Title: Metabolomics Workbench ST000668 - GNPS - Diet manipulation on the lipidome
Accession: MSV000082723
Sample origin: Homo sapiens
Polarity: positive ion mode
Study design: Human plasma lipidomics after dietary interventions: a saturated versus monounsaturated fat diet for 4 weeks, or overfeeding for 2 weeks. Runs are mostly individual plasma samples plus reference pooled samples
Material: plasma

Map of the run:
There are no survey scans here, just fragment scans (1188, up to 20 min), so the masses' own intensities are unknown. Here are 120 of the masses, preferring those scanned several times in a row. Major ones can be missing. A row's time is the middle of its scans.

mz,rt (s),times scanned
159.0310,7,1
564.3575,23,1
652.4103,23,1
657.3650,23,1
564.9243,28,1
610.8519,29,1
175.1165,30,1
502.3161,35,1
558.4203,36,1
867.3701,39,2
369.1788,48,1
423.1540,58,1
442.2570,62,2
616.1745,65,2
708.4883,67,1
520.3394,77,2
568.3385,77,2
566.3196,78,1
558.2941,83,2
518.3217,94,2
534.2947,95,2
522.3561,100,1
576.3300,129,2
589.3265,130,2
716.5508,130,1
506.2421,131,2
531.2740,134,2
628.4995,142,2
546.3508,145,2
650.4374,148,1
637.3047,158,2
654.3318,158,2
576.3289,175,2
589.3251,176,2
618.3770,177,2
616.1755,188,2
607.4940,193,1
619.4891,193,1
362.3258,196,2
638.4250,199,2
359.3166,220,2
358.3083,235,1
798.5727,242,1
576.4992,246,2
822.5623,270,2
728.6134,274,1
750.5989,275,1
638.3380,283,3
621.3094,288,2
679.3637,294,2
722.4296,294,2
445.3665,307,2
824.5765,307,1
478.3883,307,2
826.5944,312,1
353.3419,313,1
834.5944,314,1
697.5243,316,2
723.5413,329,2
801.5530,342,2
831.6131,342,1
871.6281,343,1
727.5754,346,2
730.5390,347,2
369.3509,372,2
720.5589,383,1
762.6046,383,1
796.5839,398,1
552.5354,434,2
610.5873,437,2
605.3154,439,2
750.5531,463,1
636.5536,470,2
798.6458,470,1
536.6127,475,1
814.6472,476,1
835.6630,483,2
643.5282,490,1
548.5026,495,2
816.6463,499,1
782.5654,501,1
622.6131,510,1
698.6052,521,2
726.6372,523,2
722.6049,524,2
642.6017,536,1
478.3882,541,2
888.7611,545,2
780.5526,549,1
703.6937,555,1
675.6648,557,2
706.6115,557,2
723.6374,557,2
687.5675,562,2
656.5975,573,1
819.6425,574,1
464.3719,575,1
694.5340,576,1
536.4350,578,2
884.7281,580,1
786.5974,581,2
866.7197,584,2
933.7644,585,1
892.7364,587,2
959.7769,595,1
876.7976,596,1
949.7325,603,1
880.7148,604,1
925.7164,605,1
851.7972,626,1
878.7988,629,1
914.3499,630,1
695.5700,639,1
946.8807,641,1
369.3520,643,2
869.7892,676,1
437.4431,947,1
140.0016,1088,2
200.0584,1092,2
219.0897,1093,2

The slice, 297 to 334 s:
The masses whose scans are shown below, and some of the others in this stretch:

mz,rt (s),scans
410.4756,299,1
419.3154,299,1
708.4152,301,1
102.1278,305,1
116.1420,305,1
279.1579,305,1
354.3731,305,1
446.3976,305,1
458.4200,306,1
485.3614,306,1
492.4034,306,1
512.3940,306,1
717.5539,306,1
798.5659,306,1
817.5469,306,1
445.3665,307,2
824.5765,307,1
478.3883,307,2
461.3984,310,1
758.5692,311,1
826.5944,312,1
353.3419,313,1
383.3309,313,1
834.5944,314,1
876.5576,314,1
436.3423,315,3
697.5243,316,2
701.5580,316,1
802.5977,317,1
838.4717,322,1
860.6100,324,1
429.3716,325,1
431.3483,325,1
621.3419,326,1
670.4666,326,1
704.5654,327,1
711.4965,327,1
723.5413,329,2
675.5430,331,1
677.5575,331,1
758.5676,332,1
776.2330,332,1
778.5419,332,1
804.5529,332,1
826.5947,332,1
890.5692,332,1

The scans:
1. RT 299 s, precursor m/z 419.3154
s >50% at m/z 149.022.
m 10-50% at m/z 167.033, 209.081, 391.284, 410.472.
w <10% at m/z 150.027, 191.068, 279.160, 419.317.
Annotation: Ion C26H43O4+, likely [M+H]+ of C26H42O4; structure open.
Candidates for C26H42O4 [M+H]+, with the chance of each:
0.05 CC(C)CCCCCCCCCCCCOC(=O)c1ccccc1C(=O)OC(C)C
0.05 Octyl decyl phthalate, CCCCCCCCCCOC(=O)c1ccccc1C(=O)OCCCCCCCC
0.04 1-O-pentadecyl 2-O-propan-2-yl benzene-1,2-dicarboxylate, CCCCCCCCCCCCCCCOC(=O)c1ccccc1C(=O)OC(C)C
0.86 none of these
Peaks:
m/z 149.022 C8H5O3+
m/z 167.033 C8H7O4+
m/z 209.081 C11H13O4+
m/z 279.160 C16H23O4+
m/z 391.284 C24H39O4+
m/z 419.317 C26H43O4+ precursor

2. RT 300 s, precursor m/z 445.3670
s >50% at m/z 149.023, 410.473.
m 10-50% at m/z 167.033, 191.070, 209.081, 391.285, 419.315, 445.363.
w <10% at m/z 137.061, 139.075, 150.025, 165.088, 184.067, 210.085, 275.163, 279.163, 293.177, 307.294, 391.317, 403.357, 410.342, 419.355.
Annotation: Tentative composition C29H49O3+. This spectrum alone may not be enough to confirm it. Much of the strong signal is not assigned to this ion.

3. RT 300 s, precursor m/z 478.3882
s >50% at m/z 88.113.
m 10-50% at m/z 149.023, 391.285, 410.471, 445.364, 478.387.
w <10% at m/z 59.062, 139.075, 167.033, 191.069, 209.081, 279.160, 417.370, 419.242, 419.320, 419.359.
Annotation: Tentative composition C29H52NO4+.
Peaks:
m/z 88.113 C5H14N+
m/z 149.023 C8H5O3+
m/z 167.033 C8H7O4+
m/z 191.069 C11H11O3+
m/z 209.081 C11H13O4+
m/z 279.160 C16H23O4+
m/z 391.285 C24H39O4+
m/z 417.370 C28H49O2+
m/z 478.387 C29H52NO4+ precursor

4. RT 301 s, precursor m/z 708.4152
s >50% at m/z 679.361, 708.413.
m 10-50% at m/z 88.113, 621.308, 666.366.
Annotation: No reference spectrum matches. Formula: undetermined. Neutral losses: C3H6 to 666.366. Fragments with one fitting formula: 88.113 C5H14N+.

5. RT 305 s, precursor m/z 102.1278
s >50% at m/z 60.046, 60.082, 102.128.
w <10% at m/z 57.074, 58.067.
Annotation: Tentative composition C6H16N+. Much of the strong signal is not assigned to this ion.

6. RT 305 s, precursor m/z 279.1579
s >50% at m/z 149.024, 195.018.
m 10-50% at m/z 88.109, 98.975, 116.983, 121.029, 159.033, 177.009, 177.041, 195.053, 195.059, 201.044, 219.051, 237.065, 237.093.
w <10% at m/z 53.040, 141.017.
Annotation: Ion C16H23O4+, likely [M+H]+ of C16H22O4; structure open. Much of the strong signal is not assigned to this ion.

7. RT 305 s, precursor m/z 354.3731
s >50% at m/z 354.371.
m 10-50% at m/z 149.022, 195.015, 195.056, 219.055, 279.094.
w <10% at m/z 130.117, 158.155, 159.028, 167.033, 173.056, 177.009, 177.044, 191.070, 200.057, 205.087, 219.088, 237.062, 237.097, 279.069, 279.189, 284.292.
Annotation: Tentative composition C23H48NO+. This scan alone may not settle the call.

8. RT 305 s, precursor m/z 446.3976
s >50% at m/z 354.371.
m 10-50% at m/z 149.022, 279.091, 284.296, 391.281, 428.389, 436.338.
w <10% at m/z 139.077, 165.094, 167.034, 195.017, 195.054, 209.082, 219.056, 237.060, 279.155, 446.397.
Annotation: Tentative composition C29H52NO2+.
Peaks:
m/z 284.296 C18H38NO+
m/z 354.371 C23H48NO+
m/z 428.389 C29H50NO+
m/z 446.397 C29H52NO2+ precursor

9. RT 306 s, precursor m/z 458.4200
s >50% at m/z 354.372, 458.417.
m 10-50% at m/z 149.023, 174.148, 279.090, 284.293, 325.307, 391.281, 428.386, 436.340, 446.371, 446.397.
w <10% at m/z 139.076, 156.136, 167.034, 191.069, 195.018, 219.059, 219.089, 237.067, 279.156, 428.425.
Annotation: Tentative composition C27H56NO4+. May be an in-source fragment.
Peaks:
m/z 174.148 C9H20NO2+
m/z 284.293 C18H38NO+
m/z 354.372 C23H48NO+
m/z 458.417 C27H56NO4+ precursor

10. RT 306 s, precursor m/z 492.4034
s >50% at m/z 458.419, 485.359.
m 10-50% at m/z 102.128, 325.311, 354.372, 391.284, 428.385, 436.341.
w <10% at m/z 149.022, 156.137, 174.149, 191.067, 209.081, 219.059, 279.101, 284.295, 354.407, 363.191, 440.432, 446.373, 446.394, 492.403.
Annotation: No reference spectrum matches. Formula: undetermined. Neutral losses: C4H8 to 436.341, CH2O2 + H2O to 428.385. Fragments with one fitting formula: 174.149 C9H20NO2+, 102.128 C6H16N+.

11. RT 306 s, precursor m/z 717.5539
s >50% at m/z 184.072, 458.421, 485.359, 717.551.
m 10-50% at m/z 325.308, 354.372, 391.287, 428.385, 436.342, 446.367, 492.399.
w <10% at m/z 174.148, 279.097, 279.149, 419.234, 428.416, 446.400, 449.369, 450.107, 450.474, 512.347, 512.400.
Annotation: Ion C39H78N2O7P+, likely [M+H]+ of C39H77N2O7P; structure open. This scan alone may not settle the call.
Peaks:
m/z 174.148 C9H20NO2+
m/z 184.072 C5H15NO4P+
m/z 325.308 C21H41O2+
m/z 354.372 C23H48NO+
m/z 436.342 C26H46NO4+
m/z 446.400 C29H52NO2+
m/z 458.421 C27H56NO4+
m/z 717.551 C39H78N2O7P+ precursor

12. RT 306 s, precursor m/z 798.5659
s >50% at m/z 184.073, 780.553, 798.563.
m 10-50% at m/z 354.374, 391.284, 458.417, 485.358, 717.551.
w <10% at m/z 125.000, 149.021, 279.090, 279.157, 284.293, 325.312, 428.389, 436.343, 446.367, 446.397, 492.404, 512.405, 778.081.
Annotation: Ion C44H81NO9P+, likely [M+H]+ of C44H80NO9P; structure open. Likely class: Glycerophospholipids.
Peaks:
m/z 184.073 C5H15NO4P+
m/z 325.312 C21H41O2+
m/z 354.374 C23H48NO+
m/z 391.284 C24H39O4+
m/z 428.389 C29H50NO+
m/z 436.343 C26H46NO4+
m/z 446.397 C29H52NO2+
m/z 458.417 C27H56NO4+
m/z 512.405 C26H59NO6P+
m/z 780.553 C44H79NO8P+
m/z 798.563 C44H81NO9P+ precursor

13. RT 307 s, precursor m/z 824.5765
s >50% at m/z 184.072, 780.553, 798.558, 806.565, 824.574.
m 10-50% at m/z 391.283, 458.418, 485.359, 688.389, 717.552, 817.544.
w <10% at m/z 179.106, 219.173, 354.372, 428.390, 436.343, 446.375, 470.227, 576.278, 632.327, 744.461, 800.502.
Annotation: Ion C46H83NO9P+, likely [M+H]+ of C46H82NO9P; structure open. Likely class: Glycerophospholipids.
Peaks:
m/z 184.072 C5H15NO4P+
m/z 219.173 C15H23O+
m/z 354.372 C23H48NO+
m/z 391.283 C24H39O4+
m/z 458.418 C27H56NO4+
m/z 780.553 C44H79NO8P+
m/z 798.558 C44H81NO9P+
m/z 806.565 C46H81NO8P+
m/z 824.574 C46H83NO9P+ precursor

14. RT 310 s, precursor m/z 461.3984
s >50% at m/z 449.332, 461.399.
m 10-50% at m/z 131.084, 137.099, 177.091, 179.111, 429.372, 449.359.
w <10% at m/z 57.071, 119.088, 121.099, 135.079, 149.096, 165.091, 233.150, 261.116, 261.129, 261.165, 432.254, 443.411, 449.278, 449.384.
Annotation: Tentative composition C30H53O3+.

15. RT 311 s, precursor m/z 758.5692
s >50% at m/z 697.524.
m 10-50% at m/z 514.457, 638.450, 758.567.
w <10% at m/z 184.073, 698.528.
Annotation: Tentative composition C42H81NO8P+. This scan alone may not settle the call. Much of the strong signal is not assigned to this ion.

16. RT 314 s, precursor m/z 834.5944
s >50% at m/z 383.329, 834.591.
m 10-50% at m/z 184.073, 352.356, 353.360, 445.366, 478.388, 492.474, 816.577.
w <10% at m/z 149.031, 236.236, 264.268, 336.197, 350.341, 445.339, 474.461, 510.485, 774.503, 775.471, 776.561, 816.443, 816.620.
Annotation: Ion C44H84NO13+, likely [M+H]+ of C44H83NO13; structure open. Likely class: Sphingolipids.
Peaks:
m/z 236.236 C16H30N+
m/z 264.268 C18H34N+
m/z 336.197 C22H26NO2+
m/z 350.341 C23H44NO+
m/z 352.356 C23H46NO+
m/z 383.329 C27H43O+
m/z 445.366 C29H49O3+
m/z 478.388 C29H52NO4+
m/z 492.474 C32H62NO2+
m/z 510.485 C32H64NO3+
m/z 816.577 C44H82NO12+
m/z 834.591 C44H84NO13+ precursor

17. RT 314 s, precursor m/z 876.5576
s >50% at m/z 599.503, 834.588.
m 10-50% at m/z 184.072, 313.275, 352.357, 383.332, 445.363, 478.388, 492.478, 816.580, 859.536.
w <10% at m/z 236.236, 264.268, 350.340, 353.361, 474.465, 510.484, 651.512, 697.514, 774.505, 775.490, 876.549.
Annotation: Composition C45H83NO13P+; not identified further.
Peaks:
m/z 184.072 C5H15NO4P+
m/z 236.236 C16H30N+
m/z 264.268 C18H34N+
m/z 313.275 C19H37O3+
m/z 350.340 C23H44NO+
m/z 352.357 C23H46NO+
m/z 383.332 C27H43O+
m/z 474.465 C32H60NO+
m/z 478.388 C29H52NO4+
m/z 492.478 C32H62NO2+
m/z 510.484 C32H64NO3+
m/z 599.503 C39H67O4+
m/z 651.512 C39H72O5P+
m/z 697.514 C40H74O7P+
m/z 775.490 C44H72O9P+
m/z 859.536 C45H80O13P+
m/z 876.549 C45H83NO13P+ precursor

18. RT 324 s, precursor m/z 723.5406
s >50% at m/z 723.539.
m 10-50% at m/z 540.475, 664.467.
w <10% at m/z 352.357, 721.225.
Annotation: Tentatively the lipid SM 34:2;O2 (C39H77N2O6P, [M+Na]+).
Peaks:
m/z 664.467 C36H68NNaO6P+
m/z 723.539 C39H77N2NaO6P+ precursor

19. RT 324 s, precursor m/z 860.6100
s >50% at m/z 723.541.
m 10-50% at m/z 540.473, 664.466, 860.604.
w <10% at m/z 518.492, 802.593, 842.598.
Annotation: Probably Hex2Cer 34:2;O2, C46H85NO13, as [M+H]+.
Peaks:
m/z 518.492 C34H64NO2+
m/z 664.466 C34H66NO11+
m/z 723.541 C42H75O9+
m/z 842.598 C46H84NO12+
m/z 860.604 C46H86NO13+ precursor

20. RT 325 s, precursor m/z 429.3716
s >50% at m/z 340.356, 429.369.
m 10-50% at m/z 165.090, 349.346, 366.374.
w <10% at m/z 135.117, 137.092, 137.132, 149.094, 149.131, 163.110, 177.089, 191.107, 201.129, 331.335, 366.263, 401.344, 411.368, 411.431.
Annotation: Tentative composition C29H49O2+. This spectrum alone may not be enough to confirm it. Much of the strong signal is not assigned to this ion.

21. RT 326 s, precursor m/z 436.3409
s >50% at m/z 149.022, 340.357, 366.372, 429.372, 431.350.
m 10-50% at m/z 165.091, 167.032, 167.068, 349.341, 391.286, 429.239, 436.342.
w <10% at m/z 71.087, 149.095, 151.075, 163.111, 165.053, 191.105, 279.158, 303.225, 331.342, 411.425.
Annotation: Tentative composition C26H46NO4+. Much of the strong signal is not assigned to this ion.

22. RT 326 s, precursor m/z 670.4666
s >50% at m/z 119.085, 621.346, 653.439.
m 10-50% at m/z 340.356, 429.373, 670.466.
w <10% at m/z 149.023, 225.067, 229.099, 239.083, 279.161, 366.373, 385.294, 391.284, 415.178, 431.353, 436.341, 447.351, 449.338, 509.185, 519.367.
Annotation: Ion C40H64NO7+, likely [M+NH4]+ of C40H60O7; structure open. This scan alone may not settle the call.
Peaks:
m/z 119.085 C9H11+
m/z 340.356 C22H46NO+
m/z 366.373 C24H48NO+
m/z 385.294 C22H41O5+
m/z 391.284 C24H39O4+
m/z 429.373 C29H49O2+
m/z 431.353 C28H47O3+
m/z 436.341 C26H46NO4+
m/z 449.338 C31H45O2+
m/z 519.367 C31H51O6+
m/z 653.439 C40H61O7+
m/z 670.466 C40H64NO7+ precursor

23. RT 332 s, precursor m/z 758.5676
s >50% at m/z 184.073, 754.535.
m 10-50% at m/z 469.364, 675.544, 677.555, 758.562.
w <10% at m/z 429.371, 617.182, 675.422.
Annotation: Lipid: PC 34:2 (C42H80NO8P, [M+H]+). Only the total of carbons and double bonds is known.
Peaks:
m/z 184.073 C5H15NO4P+
m/z 469.364 C24H54O6P+
m/z 758.562 C42H81NO8P+ precursor

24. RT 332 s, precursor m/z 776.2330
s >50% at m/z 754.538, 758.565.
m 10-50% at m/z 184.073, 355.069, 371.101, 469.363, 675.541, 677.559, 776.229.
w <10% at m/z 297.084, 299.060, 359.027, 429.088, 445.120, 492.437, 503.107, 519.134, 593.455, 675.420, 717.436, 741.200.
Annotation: Likely siloxane background ion. This scan alone may not settle the call.

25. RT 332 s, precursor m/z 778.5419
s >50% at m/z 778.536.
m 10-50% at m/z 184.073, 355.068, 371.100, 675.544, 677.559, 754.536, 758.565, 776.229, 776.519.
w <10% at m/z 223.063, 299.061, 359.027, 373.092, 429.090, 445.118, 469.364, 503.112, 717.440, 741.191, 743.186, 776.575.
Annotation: Tentative composition C44H77NO8P+. This scan alone may not settle the call.

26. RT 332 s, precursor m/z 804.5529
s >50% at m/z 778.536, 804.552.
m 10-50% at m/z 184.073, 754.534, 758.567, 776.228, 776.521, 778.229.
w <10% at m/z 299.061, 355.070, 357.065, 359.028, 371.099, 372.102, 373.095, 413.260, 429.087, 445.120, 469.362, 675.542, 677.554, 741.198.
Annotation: Tentative composition C46H79NO8P+.
Peaks:
m/z 184.073 C5H15NO4P+
m/z 355.070 C19H16O5P+
m/z 677.554 C45H73O4+
m/z 754.534 C42H77NO8P+
m/z 776.521 C44H75NO8P+
m/z 778.536 C44H77NO8P+
m/z 804.552 C46H79NO8P+ precursor

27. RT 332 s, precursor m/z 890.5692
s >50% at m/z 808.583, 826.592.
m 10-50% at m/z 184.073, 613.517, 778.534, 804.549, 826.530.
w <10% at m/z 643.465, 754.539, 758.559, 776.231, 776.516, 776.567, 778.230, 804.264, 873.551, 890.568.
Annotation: Tentative composition C46H85NO13P+. This scan alone may not settle the call.

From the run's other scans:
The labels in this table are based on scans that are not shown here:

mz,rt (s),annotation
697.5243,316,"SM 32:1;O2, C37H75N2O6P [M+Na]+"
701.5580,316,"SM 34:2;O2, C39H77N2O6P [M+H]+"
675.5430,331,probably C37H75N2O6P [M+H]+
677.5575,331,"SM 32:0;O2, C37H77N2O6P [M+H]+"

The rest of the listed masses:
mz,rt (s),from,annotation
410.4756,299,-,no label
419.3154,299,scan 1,probably C26H42O4 [M+H]+
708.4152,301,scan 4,no label
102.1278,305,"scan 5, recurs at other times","tentatively C6H16N+ (the spectrum may be mixed) (perhaps background, or a peak's tail)"
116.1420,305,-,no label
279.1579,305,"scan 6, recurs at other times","probably C16H22O4 [M+H]+ (the spectrum may be mixed) (perhaps background, or a peak's tail)"
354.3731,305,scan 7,tentatively C23H48NO+
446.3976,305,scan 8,tentatively C29H52NO2+
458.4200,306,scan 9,tentatively C27H56NO4+
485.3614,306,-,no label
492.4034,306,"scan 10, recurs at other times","no label (perhaps background, or a peak's tail)"
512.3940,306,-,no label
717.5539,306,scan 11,probably C39H77N2O7P [M+H]+
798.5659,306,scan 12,probably C44H80NO9P [M+H]+
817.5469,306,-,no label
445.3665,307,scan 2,tentatively C29H49O3+ (the spectrum may be mixed)
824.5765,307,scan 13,probably C46H82NO9P [M+H]+
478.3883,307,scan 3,tentatively C29H52NO4+
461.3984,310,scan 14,tentatively C30H53O3+
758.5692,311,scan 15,tentatively C42H81NO8P+ (the spectrum may be mixed)
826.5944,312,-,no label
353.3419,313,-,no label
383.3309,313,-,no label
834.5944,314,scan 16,probably C44H83NO13 [M+H]+
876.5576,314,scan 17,C45H83NO13P+
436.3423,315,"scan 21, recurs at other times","tentatively C26H46NO4+ (the spectrum may be mixed) (perhaps background, or a peak's tail)"
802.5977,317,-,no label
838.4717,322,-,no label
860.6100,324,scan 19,"likely Hex2Cer 34:2;O2, C46H85NO13 [M+H]+"
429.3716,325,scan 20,tentatively C29H49O2+ (the spectrum may be mixed)
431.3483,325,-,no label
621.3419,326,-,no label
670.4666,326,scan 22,probably C40H60O7 [M+NH4]+
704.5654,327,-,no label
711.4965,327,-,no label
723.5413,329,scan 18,"tentatively SM 34:2;O2, C39H77N2O6P [M+Na]+"
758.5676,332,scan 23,"PC 34:2, C42H80NO8P [M+H]+"
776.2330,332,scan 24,probably a siloxane background ion
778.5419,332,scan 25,tentatively C44H77NO8P+
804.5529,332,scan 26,tentatively C46H79NO8P+
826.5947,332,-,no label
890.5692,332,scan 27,tentatively C46H85NO13P+